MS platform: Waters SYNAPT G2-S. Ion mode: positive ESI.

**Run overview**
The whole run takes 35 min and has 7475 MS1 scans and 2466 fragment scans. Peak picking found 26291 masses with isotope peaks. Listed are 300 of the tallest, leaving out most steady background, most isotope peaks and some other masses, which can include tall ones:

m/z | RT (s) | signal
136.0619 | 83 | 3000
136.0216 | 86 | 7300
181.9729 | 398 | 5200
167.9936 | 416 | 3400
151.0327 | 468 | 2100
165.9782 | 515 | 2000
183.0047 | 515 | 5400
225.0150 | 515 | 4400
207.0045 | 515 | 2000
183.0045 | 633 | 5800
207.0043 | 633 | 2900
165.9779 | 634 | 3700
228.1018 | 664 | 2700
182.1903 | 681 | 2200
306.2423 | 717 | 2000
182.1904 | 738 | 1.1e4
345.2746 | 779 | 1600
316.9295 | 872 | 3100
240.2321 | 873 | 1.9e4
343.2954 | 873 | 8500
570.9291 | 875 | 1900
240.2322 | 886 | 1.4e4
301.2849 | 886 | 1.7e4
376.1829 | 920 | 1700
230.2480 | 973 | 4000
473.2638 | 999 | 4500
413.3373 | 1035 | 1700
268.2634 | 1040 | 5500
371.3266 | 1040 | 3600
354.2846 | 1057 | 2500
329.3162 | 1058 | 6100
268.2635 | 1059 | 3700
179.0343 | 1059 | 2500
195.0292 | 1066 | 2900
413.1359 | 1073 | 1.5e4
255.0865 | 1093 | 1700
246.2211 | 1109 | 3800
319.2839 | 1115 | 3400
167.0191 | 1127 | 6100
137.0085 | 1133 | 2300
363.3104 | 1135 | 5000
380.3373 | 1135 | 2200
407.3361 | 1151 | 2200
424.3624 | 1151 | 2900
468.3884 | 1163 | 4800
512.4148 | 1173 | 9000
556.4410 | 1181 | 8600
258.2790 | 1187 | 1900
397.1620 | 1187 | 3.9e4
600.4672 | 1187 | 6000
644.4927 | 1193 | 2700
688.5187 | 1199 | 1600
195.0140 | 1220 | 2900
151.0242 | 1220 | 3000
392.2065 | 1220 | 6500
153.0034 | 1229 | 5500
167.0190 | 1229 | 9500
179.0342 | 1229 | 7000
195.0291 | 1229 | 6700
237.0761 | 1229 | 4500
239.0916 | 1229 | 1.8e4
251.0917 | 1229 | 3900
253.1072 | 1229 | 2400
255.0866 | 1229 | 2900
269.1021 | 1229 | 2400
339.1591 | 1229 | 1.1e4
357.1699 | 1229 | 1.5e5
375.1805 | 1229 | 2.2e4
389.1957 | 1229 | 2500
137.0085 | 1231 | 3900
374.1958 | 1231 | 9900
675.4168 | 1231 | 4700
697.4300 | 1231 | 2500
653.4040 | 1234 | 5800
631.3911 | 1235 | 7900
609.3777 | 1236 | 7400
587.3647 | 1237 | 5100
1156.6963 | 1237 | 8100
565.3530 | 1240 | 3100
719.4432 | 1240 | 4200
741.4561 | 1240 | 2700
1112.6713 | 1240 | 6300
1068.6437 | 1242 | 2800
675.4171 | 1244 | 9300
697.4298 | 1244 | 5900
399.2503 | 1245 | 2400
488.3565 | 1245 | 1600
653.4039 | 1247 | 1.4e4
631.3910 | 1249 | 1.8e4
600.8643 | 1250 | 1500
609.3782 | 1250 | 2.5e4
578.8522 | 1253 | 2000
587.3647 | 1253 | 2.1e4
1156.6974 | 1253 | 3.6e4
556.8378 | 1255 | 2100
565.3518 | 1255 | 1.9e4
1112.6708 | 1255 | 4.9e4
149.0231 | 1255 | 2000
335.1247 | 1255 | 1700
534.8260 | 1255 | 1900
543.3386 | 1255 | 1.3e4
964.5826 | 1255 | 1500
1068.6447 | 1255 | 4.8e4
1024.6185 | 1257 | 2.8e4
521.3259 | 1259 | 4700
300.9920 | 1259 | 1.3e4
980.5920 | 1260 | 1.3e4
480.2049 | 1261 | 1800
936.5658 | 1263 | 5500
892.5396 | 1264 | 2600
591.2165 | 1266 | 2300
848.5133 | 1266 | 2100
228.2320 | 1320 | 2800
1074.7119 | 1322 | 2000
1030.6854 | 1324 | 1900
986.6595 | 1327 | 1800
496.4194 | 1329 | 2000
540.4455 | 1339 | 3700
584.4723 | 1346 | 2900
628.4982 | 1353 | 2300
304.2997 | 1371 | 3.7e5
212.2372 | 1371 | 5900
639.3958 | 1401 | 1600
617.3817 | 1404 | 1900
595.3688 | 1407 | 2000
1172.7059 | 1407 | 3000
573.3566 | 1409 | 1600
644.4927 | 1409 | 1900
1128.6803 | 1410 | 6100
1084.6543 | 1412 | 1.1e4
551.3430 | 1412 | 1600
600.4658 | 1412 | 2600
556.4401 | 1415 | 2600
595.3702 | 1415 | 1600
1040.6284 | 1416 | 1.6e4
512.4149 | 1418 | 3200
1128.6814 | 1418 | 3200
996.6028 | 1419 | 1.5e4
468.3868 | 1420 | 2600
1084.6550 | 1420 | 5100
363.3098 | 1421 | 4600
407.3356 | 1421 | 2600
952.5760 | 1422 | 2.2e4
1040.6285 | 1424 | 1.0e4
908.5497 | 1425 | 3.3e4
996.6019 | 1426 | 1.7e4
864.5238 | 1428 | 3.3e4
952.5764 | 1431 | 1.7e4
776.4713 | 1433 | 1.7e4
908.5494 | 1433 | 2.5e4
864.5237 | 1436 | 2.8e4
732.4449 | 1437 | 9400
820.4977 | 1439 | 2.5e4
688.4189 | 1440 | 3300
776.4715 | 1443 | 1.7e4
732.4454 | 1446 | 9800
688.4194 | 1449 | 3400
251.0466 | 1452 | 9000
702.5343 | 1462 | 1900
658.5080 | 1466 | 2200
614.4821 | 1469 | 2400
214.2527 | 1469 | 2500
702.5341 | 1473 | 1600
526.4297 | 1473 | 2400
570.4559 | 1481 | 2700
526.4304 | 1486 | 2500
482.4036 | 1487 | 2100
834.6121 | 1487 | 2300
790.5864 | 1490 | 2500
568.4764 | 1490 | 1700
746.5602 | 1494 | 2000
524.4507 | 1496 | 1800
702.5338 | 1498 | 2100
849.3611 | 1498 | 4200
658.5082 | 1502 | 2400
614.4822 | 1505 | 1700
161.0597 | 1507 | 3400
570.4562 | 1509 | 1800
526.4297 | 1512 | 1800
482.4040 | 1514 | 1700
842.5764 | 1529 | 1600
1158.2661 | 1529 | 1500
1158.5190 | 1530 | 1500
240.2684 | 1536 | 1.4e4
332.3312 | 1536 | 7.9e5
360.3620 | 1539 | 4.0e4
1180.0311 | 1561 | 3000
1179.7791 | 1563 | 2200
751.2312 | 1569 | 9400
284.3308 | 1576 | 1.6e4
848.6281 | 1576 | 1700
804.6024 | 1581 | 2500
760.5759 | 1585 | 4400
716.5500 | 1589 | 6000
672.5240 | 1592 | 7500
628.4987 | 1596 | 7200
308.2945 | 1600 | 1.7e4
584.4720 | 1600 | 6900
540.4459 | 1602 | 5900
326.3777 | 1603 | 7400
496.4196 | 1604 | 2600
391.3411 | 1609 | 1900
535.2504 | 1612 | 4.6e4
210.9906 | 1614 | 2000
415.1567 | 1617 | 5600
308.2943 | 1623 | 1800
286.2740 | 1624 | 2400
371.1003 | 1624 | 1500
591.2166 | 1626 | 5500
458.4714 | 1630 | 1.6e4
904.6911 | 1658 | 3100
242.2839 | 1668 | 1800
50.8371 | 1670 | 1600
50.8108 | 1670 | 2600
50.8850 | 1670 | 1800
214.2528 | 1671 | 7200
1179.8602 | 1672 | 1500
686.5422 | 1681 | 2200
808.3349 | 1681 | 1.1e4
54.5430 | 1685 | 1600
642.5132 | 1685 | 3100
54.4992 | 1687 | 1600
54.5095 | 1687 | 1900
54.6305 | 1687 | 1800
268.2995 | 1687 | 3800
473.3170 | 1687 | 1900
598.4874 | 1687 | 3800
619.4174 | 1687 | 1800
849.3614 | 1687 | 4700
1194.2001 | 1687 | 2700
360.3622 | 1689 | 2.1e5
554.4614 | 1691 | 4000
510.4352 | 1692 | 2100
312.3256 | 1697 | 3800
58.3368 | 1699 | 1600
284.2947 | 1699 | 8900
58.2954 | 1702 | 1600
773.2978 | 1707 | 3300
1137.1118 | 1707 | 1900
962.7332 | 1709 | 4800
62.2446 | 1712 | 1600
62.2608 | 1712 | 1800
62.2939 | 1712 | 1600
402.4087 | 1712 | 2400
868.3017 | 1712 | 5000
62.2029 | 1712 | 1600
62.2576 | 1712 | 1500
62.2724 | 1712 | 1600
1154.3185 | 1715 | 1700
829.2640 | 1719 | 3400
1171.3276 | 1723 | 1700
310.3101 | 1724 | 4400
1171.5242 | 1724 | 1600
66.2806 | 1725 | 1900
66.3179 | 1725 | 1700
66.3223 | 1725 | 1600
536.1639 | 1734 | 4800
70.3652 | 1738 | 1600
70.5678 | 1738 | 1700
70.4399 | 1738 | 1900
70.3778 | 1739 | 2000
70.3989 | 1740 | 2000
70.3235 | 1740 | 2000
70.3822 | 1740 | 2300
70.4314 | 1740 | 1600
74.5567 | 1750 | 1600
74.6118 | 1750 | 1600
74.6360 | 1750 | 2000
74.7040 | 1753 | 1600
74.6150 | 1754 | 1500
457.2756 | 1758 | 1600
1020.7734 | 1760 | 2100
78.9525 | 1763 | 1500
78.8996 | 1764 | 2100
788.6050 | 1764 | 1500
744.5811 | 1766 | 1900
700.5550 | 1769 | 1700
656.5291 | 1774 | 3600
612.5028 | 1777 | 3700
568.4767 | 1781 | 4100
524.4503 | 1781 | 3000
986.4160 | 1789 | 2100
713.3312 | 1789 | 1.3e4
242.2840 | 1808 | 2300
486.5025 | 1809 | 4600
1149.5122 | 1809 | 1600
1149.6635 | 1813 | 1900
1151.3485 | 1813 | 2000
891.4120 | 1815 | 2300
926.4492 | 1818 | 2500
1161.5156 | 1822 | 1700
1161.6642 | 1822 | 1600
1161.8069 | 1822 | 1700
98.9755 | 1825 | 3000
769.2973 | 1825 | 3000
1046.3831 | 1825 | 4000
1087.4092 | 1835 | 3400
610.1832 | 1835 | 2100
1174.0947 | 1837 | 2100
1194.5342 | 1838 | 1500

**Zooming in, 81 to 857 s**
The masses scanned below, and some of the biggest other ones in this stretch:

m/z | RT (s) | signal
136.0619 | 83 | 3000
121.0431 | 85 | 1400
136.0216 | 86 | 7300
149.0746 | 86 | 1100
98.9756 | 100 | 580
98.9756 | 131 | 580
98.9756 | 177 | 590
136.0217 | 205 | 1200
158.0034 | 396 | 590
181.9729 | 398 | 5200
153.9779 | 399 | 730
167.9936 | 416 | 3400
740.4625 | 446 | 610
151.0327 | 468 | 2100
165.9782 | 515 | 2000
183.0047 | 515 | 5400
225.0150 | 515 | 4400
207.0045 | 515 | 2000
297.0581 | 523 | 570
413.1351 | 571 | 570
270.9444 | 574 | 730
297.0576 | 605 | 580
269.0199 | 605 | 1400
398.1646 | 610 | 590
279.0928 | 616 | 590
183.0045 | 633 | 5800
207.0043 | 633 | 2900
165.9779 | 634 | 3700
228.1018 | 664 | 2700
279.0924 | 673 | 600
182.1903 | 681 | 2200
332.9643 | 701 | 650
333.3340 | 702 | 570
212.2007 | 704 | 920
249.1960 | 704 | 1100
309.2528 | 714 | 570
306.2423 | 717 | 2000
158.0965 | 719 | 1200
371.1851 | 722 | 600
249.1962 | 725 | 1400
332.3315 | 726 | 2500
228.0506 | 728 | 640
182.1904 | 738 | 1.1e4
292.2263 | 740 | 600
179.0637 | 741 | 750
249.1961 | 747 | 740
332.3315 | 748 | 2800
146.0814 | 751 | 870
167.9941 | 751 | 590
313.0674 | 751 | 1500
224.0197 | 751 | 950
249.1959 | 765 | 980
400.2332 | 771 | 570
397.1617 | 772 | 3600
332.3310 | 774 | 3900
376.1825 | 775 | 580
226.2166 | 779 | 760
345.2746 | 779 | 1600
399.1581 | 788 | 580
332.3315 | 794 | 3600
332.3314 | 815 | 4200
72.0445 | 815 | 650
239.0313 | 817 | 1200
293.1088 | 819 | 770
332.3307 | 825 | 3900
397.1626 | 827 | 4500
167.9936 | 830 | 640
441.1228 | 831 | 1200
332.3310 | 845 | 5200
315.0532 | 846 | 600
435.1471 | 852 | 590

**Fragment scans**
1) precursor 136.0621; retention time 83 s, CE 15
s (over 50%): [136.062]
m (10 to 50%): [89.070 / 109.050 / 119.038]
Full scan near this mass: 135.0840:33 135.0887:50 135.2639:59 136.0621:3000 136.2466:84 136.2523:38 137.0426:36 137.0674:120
Ion formula C5H6N5+; adduct and structure open. A better scan would help confirm this.

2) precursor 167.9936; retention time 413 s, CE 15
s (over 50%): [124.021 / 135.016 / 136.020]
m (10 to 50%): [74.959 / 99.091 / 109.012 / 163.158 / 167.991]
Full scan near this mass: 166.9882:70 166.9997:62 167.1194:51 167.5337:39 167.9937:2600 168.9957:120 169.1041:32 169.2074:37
Best ion formula, uncertain: C7H6NS2+. A better scan would help confirm this.

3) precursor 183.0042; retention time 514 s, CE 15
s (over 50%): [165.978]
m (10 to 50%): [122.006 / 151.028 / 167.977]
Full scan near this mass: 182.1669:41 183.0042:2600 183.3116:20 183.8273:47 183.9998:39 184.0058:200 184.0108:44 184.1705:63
Likely formula C7H6N2S2 ([M+H]+, ion C7H7N2S2+).
Annotated peaks:
  122.006 C6H4NS+ loss of CH3NS
  165.978 C7H4NS2+ loss of NH3
Candidates for C7H6N2S2 [M+H]+, with the chance of each:
  0.13 S-(1,3-benzothiazol-2-yl)thiohydroxylamine, NSc1nc2ccccc2s1
  0.87 other

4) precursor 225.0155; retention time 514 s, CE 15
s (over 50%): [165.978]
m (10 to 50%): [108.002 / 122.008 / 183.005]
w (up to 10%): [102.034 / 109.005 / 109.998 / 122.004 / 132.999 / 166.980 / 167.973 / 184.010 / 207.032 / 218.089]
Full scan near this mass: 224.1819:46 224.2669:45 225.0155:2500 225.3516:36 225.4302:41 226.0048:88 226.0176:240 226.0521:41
Ranked ion formulas (unconfirmed): C9H9N2OS2+, score 0.43; C8H5N2O6+, score 0.10. Mass differences fit C2H2O to 183.005.

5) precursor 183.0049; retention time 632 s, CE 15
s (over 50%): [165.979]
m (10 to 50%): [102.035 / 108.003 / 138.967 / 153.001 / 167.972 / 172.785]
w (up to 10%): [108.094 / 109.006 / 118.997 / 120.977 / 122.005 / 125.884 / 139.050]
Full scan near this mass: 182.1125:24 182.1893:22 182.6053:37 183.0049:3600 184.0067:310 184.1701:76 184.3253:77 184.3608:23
Ion formula C7H7N2S2+; adduct and structure open. A better scan would help confirm this.

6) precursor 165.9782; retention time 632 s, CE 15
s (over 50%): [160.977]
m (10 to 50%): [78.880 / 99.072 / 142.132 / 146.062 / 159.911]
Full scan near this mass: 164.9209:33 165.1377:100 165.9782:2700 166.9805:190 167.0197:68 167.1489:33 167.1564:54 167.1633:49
Ion formula C7H4NS2+; adduct and structure open. Another ion of the same compound would help confirm this. Some main peaks are unassigned, so the spectrum may be mixed.

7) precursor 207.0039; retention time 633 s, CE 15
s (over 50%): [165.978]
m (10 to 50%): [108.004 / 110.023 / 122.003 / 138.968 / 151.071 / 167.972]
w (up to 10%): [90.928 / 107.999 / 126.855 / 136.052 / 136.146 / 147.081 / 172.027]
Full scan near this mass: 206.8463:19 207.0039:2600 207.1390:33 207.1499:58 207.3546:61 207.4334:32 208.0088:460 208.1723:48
Ranked ion formulas (unconfirmed): C9H7N2S2+, score 0.21.

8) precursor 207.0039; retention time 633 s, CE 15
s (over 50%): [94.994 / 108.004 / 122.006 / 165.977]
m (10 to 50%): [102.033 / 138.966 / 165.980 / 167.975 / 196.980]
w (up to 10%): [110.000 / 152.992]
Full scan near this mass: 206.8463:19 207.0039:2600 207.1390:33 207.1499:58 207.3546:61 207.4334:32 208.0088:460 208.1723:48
Best ion formula, uncertain: C9H7N2S2+.
Annotated peaks:
  94.994 C5H3S+
  102.033 C7H4N+
  122.006 C6H4NS+ loss of C3H3NS
  165.977 C7H4NS2+ loss of C2H3N

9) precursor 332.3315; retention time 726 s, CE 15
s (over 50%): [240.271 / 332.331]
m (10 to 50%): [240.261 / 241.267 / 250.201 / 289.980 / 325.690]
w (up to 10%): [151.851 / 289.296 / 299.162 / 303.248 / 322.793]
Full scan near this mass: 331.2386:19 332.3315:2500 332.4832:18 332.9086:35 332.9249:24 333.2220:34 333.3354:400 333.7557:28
Best ion formula, uncertain: C23H42N+. Some main peaks are unassigned, so the spectrum may be mixed.

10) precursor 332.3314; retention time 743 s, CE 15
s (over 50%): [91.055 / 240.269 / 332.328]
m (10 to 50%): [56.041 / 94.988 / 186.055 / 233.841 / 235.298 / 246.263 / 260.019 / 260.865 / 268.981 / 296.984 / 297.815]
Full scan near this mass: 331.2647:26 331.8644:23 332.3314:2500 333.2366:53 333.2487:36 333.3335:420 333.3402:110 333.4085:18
[M]+ of C23H42N; a weak lead is Benzyl-dimethyl-tetradecylammonium, CCCCCCCCCCCCCC[N+](C)(C)Cc1ccccc1 or something close to it. Some main peaks are unassigned, so the spectrum may be mixed.

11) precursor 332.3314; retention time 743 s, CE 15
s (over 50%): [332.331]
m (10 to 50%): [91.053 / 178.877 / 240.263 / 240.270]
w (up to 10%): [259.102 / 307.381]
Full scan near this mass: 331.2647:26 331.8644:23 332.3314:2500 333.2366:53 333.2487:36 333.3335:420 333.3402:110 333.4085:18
Best ion formula, uncertain: C23H42N+.

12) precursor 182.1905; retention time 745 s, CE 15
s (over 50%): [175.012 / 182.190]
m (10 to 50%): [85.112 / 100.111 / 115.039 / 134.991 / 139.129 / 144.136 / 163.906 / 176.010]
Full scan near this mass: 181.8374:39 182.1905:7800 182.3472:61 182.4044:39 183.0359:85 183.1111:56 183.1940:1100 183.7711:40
Best ion formula, uncertain: C12H24N+. Some main peaks are unassigned, so the spectrum may be mixed.

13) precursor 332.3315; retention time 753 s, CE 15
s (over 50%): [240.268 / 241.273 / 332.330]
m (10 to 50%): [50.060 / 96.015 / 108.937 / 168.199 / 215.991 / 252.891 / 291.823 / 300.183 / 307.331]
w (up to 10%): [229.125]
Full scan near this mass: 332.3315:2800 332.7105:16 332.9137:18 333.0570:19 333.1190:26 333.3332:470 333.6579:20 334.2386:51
[M]+ of C23H42N; probably Benzyl-dimethyl-tetradecylammonium, CCCCCCCCCCCCCC[N+](C)(C)Cc1ccccc1 or a near isomer.
Annotated peaks:
  240.268 C16H34N+ loss of C7H8
  332.330 C23H42N+ (precursor)

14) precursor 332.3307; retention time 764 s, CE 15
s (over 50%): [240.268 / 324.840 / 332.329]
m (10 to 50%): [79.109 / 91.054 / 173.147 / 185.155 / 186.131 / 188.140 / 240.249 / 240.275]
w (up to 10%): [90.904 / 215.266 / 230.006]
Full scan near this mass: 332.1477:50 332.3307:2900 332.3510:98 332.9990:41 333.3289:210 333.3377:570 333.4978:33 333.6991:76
[M]+ of C23H42N; a weak lead is Benzyl-dimethyl-tetradecylammonium, CCCCCCCCCCCCCC[N+](C)(C)Cc1ccccc1 or something close to it.

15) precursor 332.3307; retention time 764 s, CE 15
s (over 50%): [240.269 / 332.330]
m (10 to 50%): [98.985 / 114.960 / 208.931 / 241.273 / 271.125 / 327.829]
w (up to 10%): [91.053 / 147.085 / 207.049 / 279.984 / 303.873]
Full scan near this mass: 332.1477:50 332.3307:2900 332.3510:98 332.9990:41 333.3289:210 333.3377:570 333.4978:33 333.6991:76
[M]+ of C23H42N: Benzyl-dimethyl-tetradecylammonium, CCCCCCCCCCCCCC[N+](C)(C)Cc1ccccc1, or an isomer much like it.

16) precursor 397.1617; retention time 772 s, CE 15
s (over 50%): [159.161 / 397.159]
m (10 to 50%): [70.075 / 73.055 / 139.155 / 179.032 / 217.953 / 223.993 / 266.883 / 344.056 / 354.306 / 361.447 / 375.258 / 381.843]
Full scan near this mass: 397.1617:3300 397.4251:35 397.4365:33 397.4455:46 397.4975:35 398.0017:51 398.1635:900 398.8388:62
Mass differences fit C12H20O10 to 73.055.

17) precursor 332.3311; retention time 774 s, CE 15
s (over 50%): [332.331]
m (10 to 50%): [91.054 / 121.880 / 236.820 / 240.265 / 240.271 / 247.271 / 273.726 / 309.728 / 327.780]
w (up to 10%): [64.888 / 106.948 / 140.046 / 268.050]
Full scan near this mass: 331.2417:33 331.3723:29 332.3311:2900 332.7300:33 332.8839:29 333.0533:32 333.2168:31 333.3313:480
[M]+ of C23H42N; a weak lead is Benzyl-dimethyl-tetradecylammonium, CCCCCCCCCCCCCC[N+](C)(C)Cc1ccccc1 or something close to it.

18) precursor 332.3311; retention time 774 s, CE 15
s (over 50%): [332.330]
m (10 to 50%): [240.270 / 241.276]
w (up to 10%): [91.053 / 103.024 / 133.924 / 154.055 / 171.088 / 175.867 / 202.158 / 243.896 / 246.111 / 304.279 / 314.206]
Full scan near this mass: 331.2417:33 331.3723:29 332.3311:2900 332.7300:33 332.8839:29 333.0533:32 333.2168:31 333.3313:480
[M]+ of C23H42N: Benzyl-dimethyl-tetradecylammonium, CCCCCCCCCCCCCC[N+](C)(C)Cc1ccccc1, or an isomer much like it.

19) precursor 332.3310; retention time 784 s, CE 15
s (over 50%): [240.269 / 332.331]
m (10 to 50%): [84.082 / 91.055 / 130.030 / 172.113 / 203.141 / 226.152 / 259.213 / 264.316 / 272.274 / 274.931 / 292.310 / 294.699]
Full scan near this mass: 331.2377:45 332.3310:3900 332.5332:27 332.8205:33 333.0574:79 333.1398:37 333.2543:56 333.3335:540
[M]+ of C23H42N; a weak lead is Benzyl-dimethyl-tetradecylammonium, CCCCCCCCCCCCCC[N+](C)(C)Cc1ccccc1 or something close to it.

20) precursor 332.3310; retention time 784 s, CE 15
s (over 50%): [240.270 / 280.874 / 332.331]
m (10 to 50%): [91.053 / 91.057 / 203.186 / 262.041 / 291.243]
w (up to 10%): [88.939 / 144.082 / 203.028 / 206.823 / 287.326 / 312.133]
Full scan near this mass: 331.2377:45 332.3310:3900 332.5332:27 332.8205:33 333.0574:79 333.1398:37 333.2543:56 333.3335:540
Ion formula C23H42N+; adduct and structure open.

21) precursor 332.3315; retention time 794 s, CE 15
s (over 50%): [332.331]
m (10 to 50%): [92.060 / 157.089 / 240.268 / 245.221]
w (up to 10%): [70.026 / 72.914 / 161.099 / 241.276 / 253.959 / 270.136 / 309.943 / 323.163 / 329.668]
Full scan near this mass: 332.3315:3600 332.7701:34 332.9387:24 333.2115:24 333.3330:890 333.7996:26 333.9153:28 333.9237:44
[M]+ of C23H42N; a weak lead is Benzyl-dimethyl-tetradecylammonium, CCCCCCCCCCCCCC[N+](C)(C)Cc1ccccc1 or something close to it.

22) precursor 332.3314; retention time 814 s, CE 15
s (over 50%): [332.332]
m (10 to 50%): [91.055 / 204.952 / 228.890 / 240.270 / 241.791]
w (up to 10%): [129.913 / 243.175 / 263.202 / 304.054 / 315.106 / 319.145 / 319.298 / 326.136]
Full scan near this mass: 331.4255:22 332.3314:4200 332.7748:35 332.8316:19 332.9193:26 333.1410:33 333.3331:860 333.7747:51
[M]+ of C23H42N; a weak lead is Benzyl-dimethyl-tetradecylammonium, CCCCCCCCCCCCCC[N+](C)(C)Cc1ccccc1 or something close to it.

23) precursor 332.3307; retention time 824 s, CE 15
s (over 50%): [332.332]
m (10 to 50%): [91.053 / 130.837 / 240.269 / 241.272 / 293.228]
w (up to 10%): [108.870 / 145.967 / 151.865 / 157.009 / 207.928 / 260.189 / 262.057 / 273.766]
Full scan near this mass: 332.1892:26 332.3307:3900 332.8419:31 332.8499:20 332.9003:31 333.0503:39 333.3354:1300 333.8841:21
[M]+ of C23H42N; a weak lead is Benzyl-dimethyl-tetradecylammonium, CCCCCCCCCCCCCC[N+](C)(C)Cc1ccccc1 or something close to it.

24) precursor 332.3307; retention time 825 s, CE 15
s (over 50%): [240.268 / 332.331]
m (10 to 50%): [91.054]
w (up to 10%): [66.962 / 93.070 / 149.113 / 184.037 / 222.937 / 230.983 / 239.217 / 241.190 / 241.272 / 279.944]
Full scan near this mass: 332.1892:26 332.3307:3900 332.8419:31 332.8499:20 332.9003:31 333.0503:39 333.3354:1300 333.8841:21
[M]+ of C23H42N; a weak lead is Benzyl-dimethyl-tetradecylammonium, CCCCCCCCCCCCCC[N+](C)(C)Cc1ccccc1 or something close to it. A better scan would help confirm this.
Annotated peaks:
  91.054 C7H7+
  93.070 C7H9+
  240.268 C16H34N+ loss of C7H8
  332.331 C23H42N+ (precursor)

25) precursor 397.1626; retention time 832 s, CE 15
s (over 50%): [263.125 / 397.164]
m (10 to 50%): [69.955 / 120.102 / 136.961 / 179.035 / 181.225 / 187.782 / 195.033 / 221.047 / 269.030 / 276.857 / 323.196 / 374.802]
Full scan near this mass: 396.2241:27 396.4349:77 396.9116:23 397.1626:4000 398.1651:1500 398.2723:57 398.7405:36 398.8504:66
No confident match or formula.

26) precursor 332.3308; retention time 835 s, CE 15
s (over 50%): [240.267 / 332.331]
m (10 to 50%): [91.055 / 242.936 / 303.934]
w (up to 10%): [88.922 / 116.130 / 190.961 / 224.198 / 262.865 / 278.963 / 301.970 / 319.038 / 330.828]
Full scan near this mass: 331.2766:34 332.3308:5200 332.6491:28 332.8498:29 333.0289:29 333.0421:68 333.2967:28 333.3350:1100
[M]+ of C23H42N; a weak lead is Benzyl-dimethyl-tetradecylammonium, CCCCCCCCCCCCCC[N+](C)(C)Cc1ccccc1 or something close to it.

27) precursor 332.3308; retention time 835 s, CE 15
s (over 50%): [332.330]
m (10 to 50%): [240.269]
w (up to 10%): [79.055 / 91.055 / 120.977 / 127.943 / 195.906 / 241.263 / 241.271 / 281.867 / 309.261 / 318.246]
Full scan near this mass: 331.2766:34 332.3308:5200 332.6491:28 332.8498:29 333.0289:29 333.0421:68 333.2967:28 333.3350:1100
[M]+ of C23H42N; a weak lead is Benzyl-dimethyl-tetradecylammonium, CCCCCCCCCCCCCC[N+](C)(C)Cc1ccccc1 or something close to it. Class: Benzene and substituted derivatives. A better scan would help confirm this.
Annotated peaks:
  79.055 C6H7+
  91.055 C7H7+
  240.269 C16H34N+ loss of C7H8
  332.330 C23H42N+ (precursor)

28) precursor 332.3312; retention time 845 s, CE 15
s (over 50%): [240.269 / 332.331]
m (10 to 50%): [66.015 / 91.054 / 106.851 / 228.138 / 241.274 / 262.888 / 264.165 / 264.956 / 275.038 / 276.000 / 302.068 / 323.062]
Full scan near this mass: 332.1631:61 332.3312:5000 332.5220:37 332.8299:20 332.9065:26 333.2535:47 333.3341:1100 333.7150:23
[M]+ of C23H42N; a weak lead is Benzyl-dimethyl-tetradecylammonium, CCCCCCCCCCCCCC[N+](C)(C)Cc1ccccc1 or something close to it. Some main peaks are unassigned, so the spectrum may be mixed.

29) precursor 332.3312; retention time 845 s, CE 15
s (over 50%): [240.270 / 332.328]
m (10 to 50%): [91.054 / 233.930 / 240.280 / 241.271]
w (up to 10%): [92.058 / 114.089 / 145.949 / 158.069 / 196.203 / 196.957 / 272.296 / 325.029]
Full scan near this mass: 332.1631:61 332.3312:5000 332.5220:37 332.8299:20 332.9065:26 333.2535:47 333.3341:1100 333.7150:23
[M]+ of C23H42N; a weak lead is Benzyl-dimethyl-tetradecylammonium, CCCCCCCCCCCCCC[N+](C)(C)Cc1ccccc1 or something close to it.
Annotated peaks:
  91.054 C7H7+
  240.270 C16H34N+ loss of C7H8
  332.328 C23H42N+ (precursor)

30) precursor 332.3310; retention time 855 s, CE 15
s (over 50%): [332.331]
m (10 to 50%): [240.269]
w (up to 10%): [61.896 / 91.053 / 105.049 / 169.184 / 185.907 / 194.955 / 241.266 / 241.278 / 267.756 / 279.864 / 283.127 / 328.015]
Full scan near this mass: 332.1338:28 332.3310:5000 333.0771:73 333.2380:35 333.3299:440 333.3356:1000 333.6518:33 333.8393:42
[M]+ of C23H42N; a weak lead is Benzyl-dimethyl-tetradecylammonium, CCCCCCCCCCCCCC[N+](C)(C)Cc1ccccc1 or something close to it.
Annotated peaks:
  91.053 C7H7+
  240.269 C16H34N+ loss of C7H8
  332.331 C23H42N+ (precursor)

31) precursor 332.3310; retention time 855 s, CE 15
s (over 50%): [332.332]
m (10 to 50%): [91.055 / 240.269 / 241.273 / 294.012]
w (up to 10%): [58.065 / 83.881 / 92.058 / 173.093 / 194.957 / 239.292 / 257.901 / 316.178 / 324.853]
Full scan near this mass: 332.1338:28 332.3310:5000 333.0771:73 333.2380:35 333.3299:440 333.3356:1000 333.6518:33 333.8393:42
[M]+ of C23H42N; a weak lead is Benzyl-dimethyl-tetradecylammonium, CCCCCCCCCCCCCC[N+](C)(C)Cc1ccccc1 or something close to it. A better scan would help confirm this.
Annotated peaks:
  58.065 C3H8N+
  91.055 C7H7+
  240.269 C16H34N+ loss of C7H8
  332.332 C23H42N+ (precursor)

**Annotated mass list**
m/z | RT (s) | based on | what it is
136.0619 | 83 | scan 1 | probably C5H6N5+
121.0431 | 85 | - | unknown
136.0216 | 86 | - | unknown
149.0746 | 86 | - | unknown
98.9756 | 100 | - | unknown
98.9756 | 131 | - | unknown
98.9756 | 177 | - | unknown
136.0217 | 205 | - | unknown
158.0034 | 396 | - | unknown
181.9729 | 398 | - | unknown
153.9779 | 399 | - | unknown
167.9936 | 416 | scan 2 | tentatively C7H6NS2+
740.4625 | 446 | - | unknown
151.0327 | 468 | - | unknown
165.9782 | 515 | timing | probably [M+H-NH3]+ of the molecule that gives 183.0047 (C7H6N2S2)
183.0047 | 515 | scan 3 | probably C7H6N2S2 [M+H]+
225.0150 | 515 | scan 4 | unknown
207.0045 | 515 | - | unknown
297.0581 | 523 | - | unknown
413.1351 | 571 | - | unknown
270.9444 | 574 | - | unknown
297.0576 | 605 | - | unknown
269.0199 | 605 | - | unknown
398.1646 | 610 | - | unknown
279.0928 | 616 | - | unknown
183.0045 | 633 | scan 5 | probably C7H7N2S2+
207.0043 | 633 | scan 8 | tentatively C9H7N2S2+
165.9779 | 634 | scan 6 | probably C7H4NS2+ (the spectrum may be mixed)
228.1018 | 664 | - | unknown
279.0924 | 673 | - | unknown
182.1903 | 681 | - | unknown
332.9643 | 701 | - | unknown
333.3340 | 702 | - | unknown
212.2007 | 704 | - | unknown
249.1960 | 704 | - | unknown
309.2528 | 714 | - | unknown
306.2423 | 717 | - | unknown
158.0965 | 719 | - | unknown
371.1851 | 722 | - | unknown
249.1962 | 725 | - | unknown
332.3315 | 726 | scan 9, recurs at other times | tentatively C23H42N+ (the spectrum may be mixed) (perhaps background, or a peak's tail)
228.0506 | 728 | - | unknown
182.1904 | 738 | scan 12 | tentatively C12H24N+ (the spectrum may be mixed)
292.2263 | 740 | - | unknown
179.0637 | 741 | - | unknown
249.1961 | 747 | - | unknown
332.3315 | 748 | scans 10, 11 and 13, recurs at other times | likely Benzyl-dimethyl-tetradecylammonium or an isomer, C23H42N [M]+, usually a lab contaminant (perhaps background, or a peak's tail)
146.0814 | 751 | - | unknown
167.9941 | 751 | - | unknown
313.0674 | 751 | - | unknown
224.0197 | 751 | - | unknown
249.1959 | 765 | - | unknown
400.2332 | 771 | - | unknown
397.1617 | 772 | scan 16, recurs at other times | unknown (perhaps background, or a peak's tail)
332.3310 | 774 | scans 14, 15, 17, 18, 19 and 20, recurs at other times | likely Benzyl-dimethyl-tetradecylammonium or an isomer, C23H42N [M]+, usually a lab contaminant (perhaps background, or a peak's tail)
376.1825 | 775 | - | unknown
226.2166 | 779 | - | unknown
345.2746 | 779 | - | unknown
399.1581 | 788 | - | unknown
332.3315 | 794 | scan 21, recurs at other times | tentatively Benzyl-dimethyl-tetradecylammonium or an isomer, C23H42N [M]+, usually a lab contaminant (perhaps background, or a peak's tail)
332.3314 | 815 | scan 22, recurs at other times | tentatively Benzyl-dimethyl-tetradecylammonium or an isomer, C23H42N [M]+, usually a lab contaminant (perhaps background, or a peak's tail)
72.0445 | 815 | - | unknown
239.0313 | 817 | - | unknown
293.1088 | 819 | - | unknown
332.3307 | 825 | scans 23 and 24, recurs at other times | tentatively Benzyl-dimethyl-tetradecylammonium or an isomer, C23H42N [M]+, usually a lab contaminant (perhaps background, or a peak's tail)
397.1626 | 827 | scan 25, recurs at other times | unknown (perhaps background, or a peak's tail)
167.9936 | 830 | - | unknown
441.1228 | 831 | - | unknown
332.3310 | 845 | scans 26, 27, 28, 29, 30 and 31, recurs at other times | tentatively Benzyl-dimethyl-tetradecylammonium or an isomer, C23H42N [M]+, usually a lab contaminant (perhaps background, or a peak's tail)
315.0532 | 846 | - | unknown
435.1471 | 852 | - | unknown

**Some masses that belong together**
- At 515 s, 2 masses probably come from one molecule, C7H6N2S2: 183.0047 [M+H]+ and 165.9782 [M+H-NH3]+.